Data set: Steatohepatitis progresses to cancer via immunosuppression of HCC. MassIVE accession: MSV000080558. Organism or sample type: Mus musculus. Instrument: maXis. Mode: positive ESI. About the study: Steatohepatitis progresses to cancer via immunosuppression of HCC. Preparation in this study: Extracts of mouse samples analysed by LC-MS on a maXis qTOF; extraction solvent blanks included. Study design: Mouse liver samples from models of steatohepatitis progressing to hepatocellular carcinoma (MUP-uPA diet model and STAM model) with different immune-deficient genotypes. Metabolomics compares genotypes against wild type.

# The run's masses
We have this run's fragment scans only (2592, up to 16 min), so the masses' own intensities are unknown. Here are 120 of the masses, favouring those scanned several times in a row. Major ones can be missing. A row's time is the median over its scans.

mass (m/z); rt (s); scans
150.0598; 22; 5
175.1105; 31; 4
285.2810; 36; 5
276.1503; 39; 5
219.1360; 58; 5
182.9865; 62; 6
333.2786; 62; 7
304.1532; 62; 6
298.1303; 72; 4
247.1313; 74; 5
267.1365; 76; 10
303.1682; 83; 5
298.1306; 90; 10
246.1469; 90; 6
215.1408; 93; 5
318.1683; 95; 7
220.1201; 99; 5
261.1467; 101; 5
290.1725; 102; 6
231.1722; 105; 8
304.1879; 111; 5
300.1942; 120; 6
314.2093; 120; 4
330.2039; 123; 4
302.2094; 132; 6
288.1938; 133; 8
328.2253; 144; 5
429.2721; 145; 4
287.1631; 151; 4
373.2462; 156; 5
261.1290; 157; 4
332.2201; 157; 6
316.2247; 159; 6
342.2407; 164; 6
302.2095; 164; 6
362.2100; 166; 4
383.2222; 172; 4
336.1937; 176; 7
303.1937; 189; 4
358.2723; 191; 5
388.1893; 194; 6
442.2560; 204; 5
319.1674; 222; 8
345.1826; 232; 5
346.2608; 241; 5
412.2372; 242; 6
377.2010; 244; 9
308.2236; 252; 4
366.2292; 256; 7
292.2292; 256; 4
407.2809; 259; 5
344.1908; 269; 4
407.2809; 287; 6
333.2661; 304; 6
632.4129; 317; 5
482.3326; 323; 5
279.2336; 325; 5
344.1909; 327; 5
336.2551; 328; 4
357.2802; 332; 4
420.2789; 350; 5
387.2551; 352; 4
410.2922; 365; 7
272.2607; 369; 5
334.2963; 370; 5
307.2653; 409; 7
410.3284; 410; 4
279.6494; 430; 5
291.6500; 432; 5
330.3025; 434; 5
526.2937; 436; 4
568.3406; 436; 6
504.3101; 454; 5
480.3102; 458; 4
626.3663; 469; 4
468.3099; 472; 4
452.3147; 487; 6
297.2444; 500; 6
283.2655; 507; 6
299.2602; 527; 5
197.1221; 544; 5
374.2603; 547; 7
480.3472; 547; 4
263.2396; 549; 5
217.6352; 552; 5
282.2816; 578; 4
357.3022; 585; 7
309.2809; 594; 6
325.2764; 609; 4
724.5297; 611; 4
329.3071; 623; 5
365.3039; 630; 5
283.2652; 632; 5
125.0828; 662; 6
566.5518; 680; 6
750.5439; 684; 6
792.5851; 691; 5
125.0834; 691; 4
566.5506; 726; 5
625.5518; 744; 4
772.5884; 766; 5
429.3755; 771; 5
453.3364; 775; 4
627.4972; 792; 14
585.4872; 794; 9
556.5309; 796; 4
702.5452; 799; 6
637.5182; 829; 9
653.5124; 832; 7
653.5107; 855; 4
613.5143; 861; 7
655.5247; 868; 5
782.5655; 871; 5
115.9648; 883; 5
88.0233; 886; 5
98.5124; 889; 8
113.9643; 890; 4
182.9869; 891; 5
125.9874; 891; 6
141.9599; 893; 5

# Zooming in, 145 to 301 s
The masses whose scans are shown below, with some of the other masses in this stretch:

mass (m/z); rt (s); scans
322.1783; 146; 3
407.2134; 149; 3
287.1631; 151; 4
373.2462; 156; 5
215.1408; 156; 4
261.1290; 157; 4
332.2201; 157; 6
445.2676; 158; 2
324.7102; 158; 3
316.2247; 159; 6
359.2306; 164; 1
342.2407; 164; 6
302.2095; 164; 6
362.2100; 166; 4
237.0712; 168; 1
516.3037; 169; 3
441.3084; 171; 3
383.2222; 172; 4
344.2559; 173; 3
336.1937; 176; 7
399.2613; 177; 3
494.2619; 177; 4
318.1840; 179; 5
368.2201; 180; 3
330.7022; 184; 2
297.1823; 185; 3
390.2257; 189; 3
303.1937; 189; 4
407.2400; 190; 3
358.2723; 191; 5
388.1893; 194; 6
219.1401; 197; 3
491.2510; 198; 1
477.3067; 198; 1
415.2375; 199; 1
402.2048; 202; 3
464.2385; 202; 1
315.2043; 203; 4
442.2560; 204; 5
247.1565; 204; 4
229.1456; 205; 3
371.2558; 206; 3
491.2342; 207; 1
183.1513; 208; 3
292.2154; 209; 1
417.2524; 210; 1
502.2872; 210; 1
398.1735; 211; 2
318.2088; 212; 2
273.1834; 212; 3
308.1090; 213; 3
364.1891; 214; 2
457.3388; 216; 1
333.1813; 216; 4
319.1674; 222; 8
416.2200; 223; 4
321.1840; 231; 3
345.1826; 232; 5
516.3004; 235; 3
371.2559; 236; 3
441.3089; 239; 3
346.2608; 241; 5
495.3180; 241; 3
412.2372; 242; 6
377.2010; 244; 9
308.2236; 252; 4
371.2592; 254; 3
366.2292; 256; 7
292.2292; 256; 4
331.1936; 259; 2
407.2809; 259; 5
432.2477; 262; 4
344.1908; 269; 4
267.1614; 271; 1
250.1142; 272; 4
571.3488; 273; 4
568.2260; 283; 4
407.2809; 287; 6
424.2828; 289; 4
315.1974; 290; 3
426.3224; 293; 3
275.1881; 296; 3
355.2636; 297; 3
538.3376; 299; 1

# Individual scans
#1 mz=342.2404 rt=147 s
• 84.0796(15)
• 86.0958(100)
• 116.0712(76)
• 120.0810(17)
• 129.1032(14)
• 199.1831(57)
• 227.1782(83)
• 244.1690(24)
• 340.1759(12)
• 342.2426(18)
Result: Ion C17H32N3O4+, likely [M+H]+ of C17H31N3O4; structure open. This scan alone may not settle the call. Estimated probability 0.72.
Possible structures for C17H31N3O4 [M+H]+ (probability): Ile-Leu-Pro, CCC(C)C(N)C(=O)NC(CC(C)C)C(=O)N1CCCC1C(=O)O, p=0.14 | Leu-Leu-Pro, CC(C)CC(N)C(=O)NC(CC(C)C)C(=O)N1CCCC1C(=O)O, p=0.11 | Leu-Ile-Pro, CCC(C)C(NC(=O)C(N)CC(C)C)C(=O)N1CCCC1C(=O)O, p=0.11 | Ile-Ile-Pro, CCC(C)C(N)C(=O)NC(C(=O)N1CCCC1C(=O)O)C(C)CC, p=0.10 | something else, p=0.54
Peak formulas, by exact mass: 342.2426: C17H32N3O4+ precursor | 227.1782: C12H23N2O2+ (loss of C5H9NO2) | 199.1831: C11H23N2O+ (loss of C6H9NO3) | 129.1032: C6H13N2O+ | 120.0810: C8H10N+ | 116.0712: C5H10NO2+ | 86.0958: C5H12N+ | 84.0796: C5H10N+

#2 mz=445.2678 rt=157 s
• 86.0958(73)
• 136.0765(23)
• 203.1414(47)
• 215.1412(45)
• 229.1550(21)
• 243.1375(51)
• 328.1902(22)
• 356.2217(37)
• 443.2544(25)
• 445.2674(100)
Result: Ion C20H37N4O7+, likely [M+H]+ of C20H36N4O7; structure open. This scan alone may not settle the call. Estimated probability 0.92.
Peak formulas, by exact mass: 445.2674: C20H37N4O7+ precursor | 356.2217: C17H30N3O5+ (loss of C3H7NO2) | 328.1902: C15H26N3O5+ (loss of C5H11NO2) | 229.1550: C11H21N2O3+ | 215.1412: C10H19N2O3+ | 203.1414: C9H19N2O3+ | 136.0765: C8H10NO+ | 86.0958: C5H12N+

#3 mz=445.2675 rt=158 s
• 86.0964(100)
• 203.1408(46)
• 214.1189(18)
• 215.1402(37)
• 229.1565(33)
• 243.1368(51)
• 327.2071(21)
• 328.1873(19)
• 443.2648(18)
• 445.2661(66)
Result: Ion C20H37N4O7+, likely [M+H]+ of C20H36N4O7; structure open. Estimated probability 0.93.
Peak formulas, by exact mass: 445.2661: C20H37N4O7+ precursor | 328.1873: C15H26N3O5+ (loss of C5H11NO2) | 327.2071: C15H27N4O4+ (loss of C5H10O3) | 229.1565: C11H21N2O3+ | 215.1402: C10H19N2O3+ | 214.1189: C9H16N3O3+ | 203.1408: C9H19N2O3+ | 86.0964: C5H12N+

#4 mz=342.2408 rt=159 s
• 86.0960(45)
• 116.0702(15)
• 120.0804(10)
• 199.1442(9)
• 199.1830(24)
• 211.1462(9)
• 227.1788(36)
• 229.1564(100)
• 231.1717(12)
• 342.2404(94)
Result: Likely diprotin A, CCC(C)C(N)C(=O)N1CCCC1C(=O)NC(C(=O)O)C(C)CC or a close isomer (C17H31N3O4, [M+H]+). Estimated probability 0.88. Likely class: Carboxylic acids and derivatives.
Possible structures for C17H31N3O4 [M+H]+ (probability): diprotin A, CCC(C)C(N)C(=O)N1CCCC1C(=O)NC(C(=O)O)C(C)CC, p=0.31 | Leu-Pro-Ile, CCC(C)C(NC(=O)C1CCCN1C(=O)C(N)CC(C)C)C(=O)O, p=0.06 | Ile-Pro-Leu, CCC(C)C(N)C(=O)N1CCCC1C(=O)NC(CC(C)C)C(=O)O, p=0.04 | Leu-Pro-Leu, CC(C)CC(N)C(=O)N1CCCC1C(=O)NC(CC(C)C)C(=O)O, p=0.03 | something else, p=0.56
Peak formulas, by exact mass: 342.2404: C17H32N3O4+ precursor | 231.1717: C11H23N2O3+ (loss of C6H9NO) | 229.1564: C11H21N2O3+ (loss of C6H11NO) | 227.1788: C12H23N2O2+ (loss of C5H9NO2) | 211.1462: C11H19N2O2+ (loss of C6H13NO2) | 199.1830: C11H23N2O+ (loss of C6H9NO3) | 199.1442: C10H19N2O2+ (loss of C7H13NO2) | 120.0804: C8H10N+ | 116.0702: C5H10NO2+ | 86.0960: C5H12N+

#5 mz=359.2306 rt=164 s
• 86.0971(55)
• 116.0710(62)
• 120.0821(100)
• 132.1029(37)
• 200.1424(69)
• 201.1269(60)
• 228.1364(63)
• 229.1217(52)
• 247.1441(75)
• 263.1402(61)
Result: Tentatively Asn-Leu-Ile, CCC(C)C(NC(=O)C(CC(C)C)NC(=O)C(N)CC(N)=O)C(=O)O or a related isomer (C16H30N4O5, [M+H]+). Estimated probability 0.51. Likely class: Polypeptides.
Peak formulas, by exact mass: 263.1402: C14H19N2O3+ | 228.1364: C10H18N3O3+ (loss of C6H13NO2) | 201.1269: C14H17O+ | 132.1029: C6H14NO2+ | 120.0821: C8H10N+ | 116.0710: C5H10NO2+ | 86.0971: C5H12N+

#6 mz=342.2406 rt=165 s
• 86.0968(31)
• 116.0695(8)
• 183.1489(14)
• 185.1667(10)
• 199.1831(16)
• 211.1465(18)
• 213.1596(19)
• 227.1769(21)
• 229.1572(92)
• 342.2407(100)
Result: Tentatively diprotin A, CCC(C)C(N)C(=O)N1CCCC1C(=O)NC(C(=O)O)C(C)CC or a related isomer (C17H31N3O4, [M+H]+). Estimated probability 0.60. Likely class: Carboxylic acids and derivatives.
Possible structures for C17H31N3O4 [M+H]+ (probability): diprotin A, CCC(C)C(N)C(=O)N1CCCC1C(=O)NC(C(=O)O)C(C)CC, p=0.15 | something else, p=0.85
Peak formulas, by exact mass: 342.2407: C17H32N3O4+ precursor | 227.1769: C12H23N2O2+ (loss of C5H9NO2) | 213.1596: C11H21N2O2+ (loss of C6H11NO2) | 211.1465: C11H19N2O2+ (loss of C6H13NO2) | 199.1831: C11H23N2O+ (loss of C6H9NO3) | 185.1667: C10H21N2O+ (loss of C7H11NO3) | 183.1489: C10H19N2O+ (loss of C7H13NO3) | 116.0695: C5H10NO2+ | 86.0968: C5H12N+

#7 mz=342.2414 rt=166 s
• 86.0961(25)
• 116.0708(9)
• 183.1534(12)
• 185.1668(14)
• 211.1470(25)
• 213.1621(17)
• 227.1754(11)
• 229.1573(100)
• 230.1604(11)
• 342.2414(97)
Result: Tentatively diprotin A, CCC(C)C(N)C(=O)N1CCCC1C(=O)NC(C(=O)O)C(C)CC or a related isomer (C17H31N3O4, [M+H]+). Estimated probability 0.61. Likely class: Carboxylic acids and derivatives.
Possible structures for C17H31N3O4 [M+H]+ (probability): diprotin A, CCC(C)C(N)C(=O)N1CCCC1C(=O)NC(C(=O)O)C(C)CC, p=0.16 | something else, p=0.84
Peak formulas, by exact mass: 342.2414: C17H32N3O4+ precursor | 227.1754: C12H23N2O2+ (loss of C5H9NO2) | 213.1621: C11H21N2O2+ (loss of C6H11NO2) | 185.1668: C10H21N2O+ (loss of C7H11NO3) | 116.0708: C5H10NO2+ | 86.0961: C5H12N+

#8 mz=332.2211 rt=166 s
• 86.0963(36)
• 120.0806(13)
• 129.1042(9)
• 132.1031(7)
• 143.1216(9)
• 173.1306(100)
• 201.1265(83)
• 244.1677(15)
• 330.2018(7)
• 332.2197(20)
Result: Ion formula probably C15H30N3O5+. This scan alone may not settle the call. Estimated probability 0.69.
Possible structures for C15H29N3O5 [M+H]+ (probability): Ser-Leu-Leu, CC(C)CC(NC(=O)C(CC(C)C)NC(=O)C(N)CO)C(=O)O, p=0.11 | Ser-Ile-Ile, CCC(C)C(NC(=O)C(NC(=O)C(N)CO)C(C)CC)C(=O)O, p=0.07 | Ser-Ile-Leu, CCC(C)C(NC(=O)C(N)CO)C(=O)NC(CC(C)C)C(=O)O, p=0.06 | Thr-Val-Leu, CC(C)CC(NC(=O)C(NC(=O)C(N)C(C)O)C(C)C)C(=O)O, p=0.05 | Ser-Leu-Ile, CCC(C)C(NC(=O)C(CC(C)C)NC(=O)C(N)CO)C(=O)O, p=0.05 | something else, p=0.66
Peak formulas, by exact mass: 332.2197: C15H30N3O5+ precursor | 244.1677: C11H22N3O3+ (loss of C4H8O2) | 173.1306: C8H17N2O2+ (loss of C7H13NO3) | 132.1031: C6H14NO2+ | 129.1042: C6H13N2O+ | 120.0806: C8H10N+ | 86.0963: C5H12N+

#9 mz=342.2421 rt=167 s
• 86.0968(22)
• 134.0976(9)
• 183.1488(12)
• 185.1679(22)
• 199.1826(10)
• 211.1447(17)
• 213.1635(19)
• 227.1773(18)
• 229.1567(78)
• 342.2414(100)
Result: Tentatively diprotin A, CCC(C)C(N)C(=O)N1CCCC1C(=O)NC(C(=O)O)C(C)CC or a related isomer (C17H31N3O4, [M+H]+). Estimated probability 0.60. Likely class: Carboxylic acids and derivatives.
Possible structures for C17H31N3O4 [M+H]+ (probability): diprotin A, CCC(C)C(N)C(=O)N1CCCC1C(=O)NC(C(=O)O)C(C)CC, p=0.15 | something else, p=0.85
Peak formulas, by exact mass: 342.2414: C17H32N3O4+ precursor | 229.1567: C11H21N2O3+ (loss of C6H11NO) | 227.1773: C12H23N2O2+ (loss of C5H9NO2) | 213.1635: C16H21+ | 211.1447: C11H19N2O2+ (loss of C6H13NO2) | 199.1826: C11H23N2O+ (loss of C6H9NO3) | 185.1679: C10H21N2O+ (loss of C7H11NO3) | 183.1488: C10H19N2O+ (loss of C7H13NO3) | 134.0976: C9H12N+ | 86.0968: C5H12N+

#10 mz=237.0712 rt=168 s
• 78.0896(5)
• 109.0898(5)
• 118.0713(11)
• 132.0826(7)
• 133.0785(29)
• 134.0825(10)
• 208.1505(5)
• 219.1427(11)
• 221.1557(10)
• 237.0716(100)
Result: Ion formula probably C11H13N2O2S+. This scan alone may not settle the call.

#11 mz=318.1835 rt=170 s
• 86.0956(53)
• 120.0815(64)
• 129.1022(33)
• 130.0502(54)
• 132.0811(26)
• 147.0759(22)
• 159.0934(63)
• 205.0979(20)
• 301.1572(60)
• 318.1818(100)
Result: Ion C17H24N3O3+, likely [M+H]+ of C17H23N3O3; structure open. This scan alone may not settle the call. Estimated probability 0.77.
Possible structures for C17H23N3O3 [M+H]+ (probability): H-ile-trp-oh, CCC(C)C(N)C(=O)NC(Cc1c[nH]c2ccccc12)C(=O)O, p=0.19 | Leu-Trp, CC(C)CC(N)C(=O)NC(Cc1c[nH]c2ccccc12)C(=O)O, p=0.08 | something else, p=0.73
Peak formulas, by exact mass: 318.1818: C17H24N3O3+ precursor | 301.1572: C17H21N2O3+ (loss of NH3) | 205.0979: C11H13N2O2+ (loss of C6H11NO) | 159.0934: C10H11N2+ (loss of C7H13NO3) | 147.0759: C5H11N2O3+ (loss of C12H13N) | 132.0811: C9H10N+ (loss of C8H14N2O3) | 130.0502: C5H8NO3+ (loss of C12H16N2) | 129.1022: C6H13N2O+ (loss of C11H11NO2) | 120.0815: C8H10N+ (loss of C9H14N2O3) | 86.0956: C5H12N+

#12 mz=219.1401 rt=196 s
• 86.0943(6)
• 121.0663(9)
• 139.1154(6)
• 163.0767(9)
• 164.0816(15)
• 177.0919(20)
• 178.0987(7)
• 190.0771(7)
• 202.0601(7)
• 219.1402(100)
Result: Ion formula probably C14H19O2+.

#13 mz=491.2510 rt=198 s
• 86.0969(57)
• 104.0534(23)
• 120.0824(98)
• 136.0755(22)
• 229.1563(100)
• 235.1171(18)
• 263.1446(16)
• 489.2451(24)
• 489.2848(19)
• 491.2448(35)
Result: Ion C24H35N4O7+, likely [M+H]+ of C24H34N4O7; structure open. This scan alone may not settle the call. Estimated probability 0.77.
Possible structures for C24H34N4O7 [M+H]+ (probability): CCC(C)C(NC(=O)C1CCCN1C(=O)C(Cc1ccccc1)NC(=O)C(N)CC(=O)O)C(=O)O (in silico), p=0.10 | CC(C)CC(NC(=O)C1CCCN1C(=O)C(Cc1ccccc1)NC(=O)C(N)CC(=O)O)C(=O)O (in silico), p=0.04 | something else, p=0.86
Peak formulas, by exact mass: 263.1446: C19H19O+ | 235.1171: C10H19O6+ | 229.1563: C11H21N2O3+ | 136.0755: C8H10NO+ | 120.0824: C8H10N+ | 86.0969: C5H12N+

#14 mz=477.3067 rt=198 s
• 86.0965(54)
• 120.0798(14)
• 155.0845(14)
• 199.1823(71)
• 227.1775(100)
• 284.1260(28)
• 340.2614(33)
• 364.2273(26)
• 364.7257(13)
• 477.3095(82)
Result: Ion C23H42N4NaO5+, likely [M+Na]+ of C23H42N4O5; structure open. Estimated probability 0.85. Likely class: Polypeptides. Another ion of the same compound would help confirm this.
Peak formulas, by exact mass: 477.3095: C23H42N4NaO5+ precursor | 199.1823: C11H23N2O+ | 86.0965: C5H12N+

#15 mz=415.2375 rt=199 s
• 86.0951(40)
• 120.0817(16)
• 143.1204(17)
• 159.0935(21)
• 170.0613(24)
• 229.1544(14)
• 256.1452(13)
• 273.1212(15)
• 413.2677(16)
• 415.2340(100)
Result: Ion C22H31N4O4+, likely [M+H]+ of C22H30N4O4; structure open. This scan alone may not settle the call. Estimated probability 0.82.
Possible structures for C22H30N4O4 [M+H]+ (probability): CC(C)CC(NC(=O)C1CCCN1)C(=O)NC(Cc1c[nH]c2ccccc12)C(=O)O, p=0.22 | CCC(C)C(NC(=O)C1CCCN1)C(=O)NC(Cc1c[nH]c2ccccc12)C(=O)O, p=0.16 | something else, p=0.62
Peak formulas, by exact mass: 415.2340: C22H31N4O4+ precursor | 256.1452: C15H18N3O+ (loss of C7H13NO3) | 229.1544: C11H21N2O3+ (loss of C11H10N2O) | 170.0613: C11H8NO+ | 159.0935: C10H11N2+ | 143.1204: C7H15N2O+ | 120.0817: C8H10N+ | 86.0951: C5H12N+

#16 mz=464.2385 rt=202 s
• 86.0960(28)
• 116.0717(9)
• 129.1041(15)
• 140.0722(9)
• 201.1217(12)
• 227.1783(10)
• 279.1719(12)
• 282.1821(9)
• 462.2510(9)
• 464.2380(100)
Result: Tentatively COC(=O)CCC(=O)NC(CC(C)C)C(=O)NC(C(=O)N1CCCC1C(=O)O)C(C)C or a related isomer (C21H35N3O7, [M+Na]+). Estimated probability 0.51. Likely class: Carboxylic acids and derivatives. Another ion of the same compound would help confirm this.
Peak formulas, by exact mass: 464.2380: C21H35N3NaO7+ precursor | 201.1217: C7H18N2NaO3+ | 140.0722: C7H10NO2+ | 129.1041: C6H13N2O+ | 116.0717: C5H10NO2+ | 86.0960: C5H12N+

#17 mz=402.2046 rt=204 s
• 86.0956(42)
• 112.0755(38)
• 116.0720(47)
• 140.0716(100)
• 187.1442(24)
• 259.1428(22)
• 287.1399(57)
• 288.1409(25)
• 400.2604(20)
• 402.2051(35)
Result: Ion C21H28N3O5+, likely [M+H]+ of C21H27N3O5; structure open. This scan alone may not settle the call. Estimated probability 0.75.
Peak formulas, by exact mass: 402.2051: C21H28N3O5+ precursor | 287.1399: C16H19N2O3+ (loss of C5H9NO2) | 187.1442: C9H19N2O2+ | 140.0716: C7H10NO2+ | 116.0720: C5H10NO2+ | 112.0755: C6H10NO+ | 86.0956: C5H12N+

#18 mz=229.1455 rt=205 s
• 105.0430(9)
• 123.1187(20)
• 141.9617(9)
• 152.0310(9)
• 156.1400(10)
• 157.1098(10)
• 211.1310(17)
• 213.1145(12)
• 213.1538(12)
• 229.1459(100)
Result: Ion formula probably C12H21O4+. This scan alone may not settle the call.

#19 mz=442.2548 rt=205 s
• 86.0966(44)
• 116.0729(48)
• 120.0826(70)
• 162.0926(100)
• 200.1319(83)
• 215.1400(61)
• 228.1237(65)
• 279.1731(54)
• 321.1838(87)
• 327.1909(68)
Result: Comes out with scan 16, and the two masses fit one molecule, C21H35N3O7, as [M+Na]+ there and [M+H]+ here. Tentatively COC(=O)CCC(=O)NC(CC(C)C)C(=O)NC(C(=O)N1CCCC1C(=O)O)C(C)C or a related isomer (C21H35N3O7, [M+H]+). Estimated probability 0.51. Likely class: Carboxylic acids and derivatives. This scan alone may not settle the call.
Possible structures for C21H35N3O7 [M+H]+ (probability): COC(=O)CCC(=O)NC(CC(C)C)C(=O)NC(C(=O)N1CCCC1C(=O)O)C(C)C, p=0.09 | CC(C)CC(NC(=O)CCCC(=O)O)C(=O)NC(C(=O)N1CCCC1C(=O)O)C(C)C (in silico), p=0.03 | something else, p=0.88
Peak formulas, by exact mass: 327.1909: C16H27N2O5+ (loss of C5H9NO2) | 321.1838: C17H25N2O4+ (loss of C4H11NO3) | 228.1237: C11H18NO4+ | 215.1400: C10H19N2O3+ | 162.0926: C10H12NO+ | 120.0826: C8H10N+ | 116.0729: C5H10NO2+ | 86.0966: C5H12N+

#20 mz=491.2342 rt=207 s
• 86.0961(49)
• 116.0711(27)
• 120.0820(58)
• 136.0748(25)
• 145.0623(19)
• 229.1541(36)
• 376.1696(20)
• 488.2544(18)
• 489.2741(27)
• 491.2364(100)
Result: Ion formula probably C24H35N4O5S+. This scan alone may not settle the call. Estimated probability 0.80.
Possible structures for C24H34N4O5S [M+H]+ (probability): CSCCC(N)C(=O)N1CCCC1C(=O)NC(Cc1ccccc1)C(=O)N1CCCC1C(=O)O (in silico), p=0.08 | CSCCC(NC(=O)C1CCCN1)C(=O)NC(Cc1ccccc1)C(=O)N1CCCC1C(=O)O (in silico), p=0.03 | something else, p=0.89
Peak formulas, by exact mass: 491.2364: C24H35N4O5S+ precursor | 229.1541: C11H21N2O3+ | 145.0623: C5H9N2O3+ | 120.0820: C8H10N+ | 116.0711: C5H10NO2+ | 86.0961: C5H12N+

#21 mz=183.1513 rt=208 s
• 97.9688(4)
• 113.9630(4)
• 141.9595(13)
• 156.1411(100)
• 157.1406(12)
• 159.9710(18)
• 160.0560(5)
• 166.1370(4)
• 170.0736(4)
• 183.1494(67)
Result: Composition C10H19N2O+; not identified further. This scan alone may not settle the call. Much of the strong signal is not assigned to this ion.

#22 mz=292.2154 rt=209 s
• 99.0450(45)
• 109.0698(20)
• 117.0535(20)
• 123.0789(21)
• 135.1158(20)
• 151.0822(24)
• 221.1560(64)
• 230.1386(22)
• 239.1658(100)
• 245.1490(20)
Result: Ion formula probably C14H30NO5+. This scan alone may not settle the call.

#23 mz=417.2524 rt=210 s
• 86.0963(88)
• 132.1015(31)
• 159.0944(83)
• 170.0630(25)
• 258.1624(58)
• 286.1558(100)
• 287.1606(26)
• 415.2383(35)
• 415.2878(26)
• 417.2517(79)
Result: Ion C22H33N4O4+, likely [M+H]+ of C22H32N4O4; structure open. Estimated probability 0.88.
Possible structures for C22H32N4O4 [M+H]+ (probability): CC(C)CC(NC(=O)C(NC(=O)C(N)Cc1c[nH]c2ccccc12)C(C)C)C(=O)O, p=0.14 | CCC(C)C(NC(=O)C(NC(=O)C(N)Cc1c[nH]c2ccccc12)C(C)C)C(=O)O, p=0.10 | something else, p=0.76
Peak formulas, by exact mass: 417.2517: C22H33N4O4+ precursor | 286.1558: C16H20N3O2+ (loss of C6H13NO2) | 258.1624: C15H20N3O+ (loss of C7H13NO3) | 132.1015: C6H14NO2+ | 86.0963: C5H12N+

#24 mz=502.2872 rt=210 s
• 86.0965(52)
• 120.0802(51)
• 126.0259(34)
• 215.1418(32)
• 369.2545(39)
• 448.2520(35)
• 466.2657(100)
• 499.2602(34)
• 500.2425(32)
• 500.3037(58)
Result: Ion formula probably C25H44NO7S+. This scan alone may not settle the call. Estimated probability 0.84.
Peak formulas, by exact mass: 466.2657: C25H40NO5S+ (loss of 2 H2O) | 448.2520: C25H38NO4S+ (loss of 3 H2O) | 215.1418: C15H19O+ | 120.0802: C8H10N+ | 86.0965: C5H12N+

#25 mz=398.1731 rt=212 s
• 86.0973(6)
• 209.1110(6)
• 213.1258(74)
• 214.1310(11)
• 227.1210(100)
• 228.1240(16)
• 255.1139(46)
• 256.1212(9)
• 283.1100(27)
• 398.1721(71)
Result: Ion C21H24N3O5+, likely [M+H]+ of C21H23N3O5; structure open. Estimated probability 0.81.
Possible structures for C21H23N3O5 [M+H]+ (probability): O=C(Cc1c[nH]c2ccccc12)C(=O)N1CCCC1C(=O)N1CCCC1C(=O)O (in silico), p=0.21 | something else, p=0.79
Peak formulas, by exact mass: 398.1721: C21H24N3O5+ precursor | 283.1100: C16H15N2O3+ (loss of C5H9NO2) | 256.1212: C12H18NO5+ (loss of C9H6N2) | 255.1139: C15H15N2O2+ (loss of C6H9NO3) | 227.1210: C14H15N2O+ (loss of C7H9NO4) | 213.1258: C10H17N2O3+ (loss of C11H7NO2) | 86.0973: C5H12N+

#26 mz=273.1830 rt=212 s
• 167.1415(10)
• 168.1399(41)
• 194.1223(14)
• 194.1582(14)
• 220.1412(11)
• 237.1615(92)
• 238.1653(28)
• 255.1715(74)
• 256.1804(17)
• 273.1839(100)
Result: Ion formula probably C13H25N2O4+. This scan alone may not settle the call. Estimated probability 0.76.
Peak formulas, by exact mass: 273.1839: C13H25N2O4+ precursor | 255.1715: C13H23N2O3+ (loss of H2O) | 237.1615: C13H21N2O2+ (loss of 2 H2O) | 168.1399: C10H18NO+ (loss of C3H7NO3)

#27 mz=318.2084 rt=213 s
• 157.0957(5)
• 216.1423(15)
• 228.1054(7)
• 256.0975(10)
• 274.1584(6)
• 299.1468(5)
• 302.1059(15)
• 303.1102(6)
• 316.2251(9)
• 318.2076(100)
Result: Ion formula probably C19H28NO3+. This scan alone may not settle the call.

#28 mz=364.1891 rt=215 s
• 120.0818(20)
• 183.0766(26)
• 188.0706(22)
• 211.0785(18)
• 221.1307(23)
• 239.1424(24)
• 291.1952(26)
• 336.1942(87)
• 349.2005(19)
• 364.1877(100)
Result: Ion formula probably C18H26N3O5+. This scan alone may not settle the call. Estimated probability 0.84.
Peak formulas, by exact mass: 364.1877: C18H26N3O5+ precursor | 336.1942: C17H26N3O4+ (loss of CO) | 221.1307: C12H17N2O2+ (loss of C6H9NO3) | 188.0706: C11H10NO2+ (loss of C7H16N2O3) | 183.0766: C8H11N2O3+ (loss of C10H15NO2) | 120.0818: C8H10N+

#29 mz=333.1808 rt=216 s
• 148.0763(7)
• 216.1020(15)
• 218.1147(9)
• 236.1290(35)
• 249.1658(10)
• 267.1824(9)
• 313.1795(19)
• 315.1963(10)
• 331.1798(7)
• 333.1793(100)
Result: Ion formula probably C16H26N2NaO4+. This scan alone may not settle the call. Estimated probability 0.76.
Peak formulas, by exact mass: 333.1793: C16H26N2NaO4+ precursor | 218.1147: C11H17NNaO2+ (loss of C5H9NO2) | 148.0763: C9H10NO+ (loss of C7H16NNaO3)

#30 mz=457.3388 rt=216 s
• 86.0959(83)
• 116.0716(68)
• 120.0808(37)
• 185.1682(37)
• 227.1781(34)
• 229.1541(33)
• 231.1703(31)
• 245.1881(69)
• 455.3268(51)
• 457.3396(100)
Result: Ion C23H45N4O5+, likely [M+H]+ of C23H44N4O5; structure open. This scan alone may not settle the call. Estimated probability 0.85.
Peak formulas, by exact mass: 457.3396: C23H45N4O5+ precursor | 245.1881: C12H25N2O3+ | 231.1703: C11H23N2O3+ | 229.1541: C11H21N2O3+ | 120.0808: C8H10N+ | 116.0716: C5H10NO2+ | 86.0959: C5H12N+

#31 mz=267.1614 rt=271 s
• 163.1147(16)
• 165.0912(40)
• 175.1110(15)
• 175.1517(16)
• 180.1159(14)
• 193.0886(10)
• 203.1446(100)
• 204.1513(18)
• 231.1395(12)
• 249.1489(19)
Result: Composition C15H23O4+; not identified further. Estimated probability 0.97.
Peak formulas, by exact mass: 249.1489: C15H21O3+ (loss of H2O) | 231.1395: C15H19O2+ (loss of 2 H2O) | 203.1446: C14H19O+ (loss of CH2O2 + H2O) | 193.0886: C11H13O3+ (loss of C4H10O) | 175.1110: C12H15O+ (loss of C3H8O3) | 165.0912: C10H13O2+ (loss of C5H10O2)

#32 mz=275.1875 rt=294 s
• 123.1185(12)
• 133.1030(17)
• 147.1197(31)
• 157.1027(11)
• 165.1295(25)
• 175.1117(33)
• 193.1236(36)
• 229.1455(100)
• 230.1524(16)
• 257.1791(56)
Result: Ion C14H27O5+, likely [M+H]+ of C14H26O5; structure open. Estimated probability 0.96.
Possible structures for C14H26O5 [M+H]+ (probability): 12-ethoxy-3-hydroxy-12-oxododecanoic acid, CCOC(=O)CCCCCCCCC(O)CC(=O)O, p=0.21 | CCOC(=O)CC(O)CCCCCCCCC(=O)O (in silico), p=0.09 | something else, p=0.70
Peak formulas, by exact mass: 229.1455: C12H21O4+ (loss of C2H6O) | 193.1236: C12H17O2+ | 175.1117: C12H15O+ | 165.1295: C11H17O+ | 157.1027: C12H13+ | 133.1030: C10H13+ | 123.1185: C9H15+ (loss of C5H12O5)

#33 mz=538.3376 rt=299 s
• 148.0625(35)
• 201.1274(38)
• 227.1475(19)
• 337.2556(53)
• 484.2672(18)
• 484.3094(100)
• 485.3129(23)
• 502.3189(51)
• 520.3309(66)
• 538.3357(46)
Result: Composition C29H48NO8+; not identified further. Estimated probability 0.97. Likely class: Steroids and steroid derivatives.
Possible structures for C29H47NO8 [M+H]+ (probability): Glu-CA, CC(CCC(=O)NC(CCC(=O)O)C(=O)O)C1CCC2C3C(O)CC4CC(O)CCC4(C)C3CC(O)C12C, p=0.11 | CC(CCC(=O)O)C1CCC2C3C(O)CC4CC(OC(=O)CCC(N)C(=O)O)CCC4(C)C3CC(O)C12C, p=0.03 | something else, p=0.86
Peak formulas, by exact mass: 538.3357: C29H48NO8+ precursor | 520.3309: C29H46NO7+ (loss of H2O) | 502.3189: C29H44NO6+ (loss of 2 H2O) | 484.3094: C29H42NO5+ (loss of 3 H2O) | 201.1274: C14H17O+ | 148.0625: C5H10NO4+

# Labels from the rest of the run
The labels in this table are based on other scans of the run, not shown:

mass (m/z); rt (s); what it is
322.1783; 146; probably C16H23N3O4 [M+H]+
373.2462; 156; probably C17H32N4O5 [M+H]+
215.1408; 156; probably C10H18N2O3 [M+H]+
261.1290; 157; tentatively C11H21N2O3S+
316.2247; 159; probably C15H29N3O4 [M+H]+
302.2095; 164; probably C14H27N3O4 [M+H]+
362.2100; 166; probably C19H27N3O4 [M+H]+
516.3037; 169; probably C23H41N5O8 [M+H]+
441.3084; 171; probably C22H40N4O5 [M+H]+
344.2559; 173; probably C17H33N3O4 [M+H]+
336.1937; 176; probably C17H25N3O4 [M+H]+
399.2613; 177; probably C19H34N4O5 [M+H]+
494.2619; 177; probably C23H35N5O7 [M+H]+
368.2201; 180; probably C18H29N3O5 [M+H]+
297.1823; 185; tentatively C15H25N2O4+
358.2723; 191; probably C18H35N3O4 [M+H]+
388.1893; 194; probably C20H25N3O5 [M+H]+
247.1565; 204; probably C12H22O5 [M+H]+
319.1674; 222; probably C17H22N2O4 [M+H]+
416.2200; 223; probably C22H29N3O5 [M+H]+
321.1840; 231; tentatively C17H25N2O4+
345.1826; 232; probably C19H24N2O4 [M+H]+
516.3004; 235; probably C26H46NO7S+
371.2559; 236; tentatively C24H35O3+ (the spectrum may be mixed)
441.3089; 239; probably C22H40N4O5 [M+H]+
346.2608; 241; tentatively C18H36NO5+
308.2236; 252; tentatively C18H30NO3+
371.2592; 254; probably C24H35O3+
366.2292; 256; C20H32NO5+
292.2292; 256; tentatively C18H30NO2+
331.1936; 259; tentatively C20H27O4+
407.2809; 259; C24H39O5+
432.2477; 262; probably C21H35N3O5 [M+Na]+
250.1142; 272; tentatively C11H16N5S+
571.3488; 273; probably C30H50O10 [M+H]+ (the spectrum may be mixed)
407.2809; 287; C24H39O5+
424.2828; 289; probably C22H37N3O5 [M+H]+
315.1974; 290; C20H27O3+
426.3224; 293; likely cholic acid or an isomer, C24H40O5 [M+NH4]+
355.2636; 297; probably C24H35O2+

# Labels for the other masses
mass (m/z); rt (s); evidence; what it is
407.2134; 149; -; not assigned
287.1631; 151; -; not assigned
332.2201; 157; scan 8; tentatively C15H30N3O5+
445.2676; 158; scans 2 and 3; probably C20H36N4O7 [M+H]+
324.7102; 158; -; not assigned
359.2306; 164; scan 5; tentatively Asn-Leu-Ile or an isomer, C16H30N4O5 [M+H]+
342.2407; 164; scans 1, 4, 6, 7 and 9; likely diprotin A or an isomer, C17H31N3O4 [M+H]+
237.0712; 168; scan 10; tentatively C11H13N2O2S+
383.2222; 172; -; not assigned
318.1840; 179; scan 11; probably C17H23N3O3 [M+H]+
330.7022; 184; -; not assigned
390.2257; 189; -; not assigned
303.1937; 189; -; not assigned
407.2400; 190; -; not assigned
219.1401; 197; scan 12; tentatively C14H19O2+
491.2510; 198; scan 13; probably C24H34N4O7 [M+H]+
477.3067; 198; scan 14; probably C23H42N4O5 [M+Na]+
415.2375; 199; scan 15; probably C22H30N4O4 [M+H]+
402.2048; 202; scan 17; probably C21H27N3O5 [M+H]+
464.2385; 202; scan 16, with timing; probably [M+Na]+ of the molecule that gives 442.2560 (C21H35N3O7)
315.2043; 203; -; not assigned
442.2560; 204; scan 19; tentatively COC(=O)CCC(=O)NC(CC(C)C)C(=O)NC(C(=O)N1CCCC1C(=O)O)C(C)C or an isomer, C21H35N3O7 [M+H]+
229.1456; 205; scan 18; tentatively C12H21O4+
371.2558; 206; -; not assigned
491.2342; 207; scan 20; tentatively C24H35N4O5S+
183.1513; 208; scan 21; probably C10H19N2O+ (the spectrum may be mixed)
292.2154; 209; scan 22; tentatively C14H30NO5+
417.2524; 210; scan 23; probably C22H32N4O4 [M+H]+
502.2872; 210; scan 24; tentatively C25H44NO7S+
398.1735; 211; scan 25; probably C21H23N3O5 [M+H]+
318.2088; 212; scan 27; tentatively C19H28NO3+
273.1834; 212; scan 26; tentatively C13H25N2O4+
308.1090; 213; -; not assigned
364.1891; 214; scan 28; tentatively C18H26N3O5+
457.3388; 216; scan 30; probably C23H44N4O5 [M+H]+
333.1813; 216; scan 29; tentatively C16H26N2NaO4+
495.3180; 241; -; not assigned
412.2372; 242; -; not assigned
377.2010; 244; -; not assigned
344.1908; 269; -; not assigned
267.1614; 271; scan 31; C15H23O4+
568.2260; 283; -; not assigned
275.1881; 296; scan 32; probably C14H26O5 [M+H]+
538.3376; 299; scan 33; C29H48NO8+

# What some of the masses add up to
- At 204 s, 2 masses probably come from one molecule, tentatively COC(=O)CCC(=O)NC(CC(C)C)C(=O)NC(C(=O)N1CCCC1C(=O)O)C(C)C or an isomer (C21H35N3O7): 442.2560 [M+H]+ and 464.2385 [M+Na]+.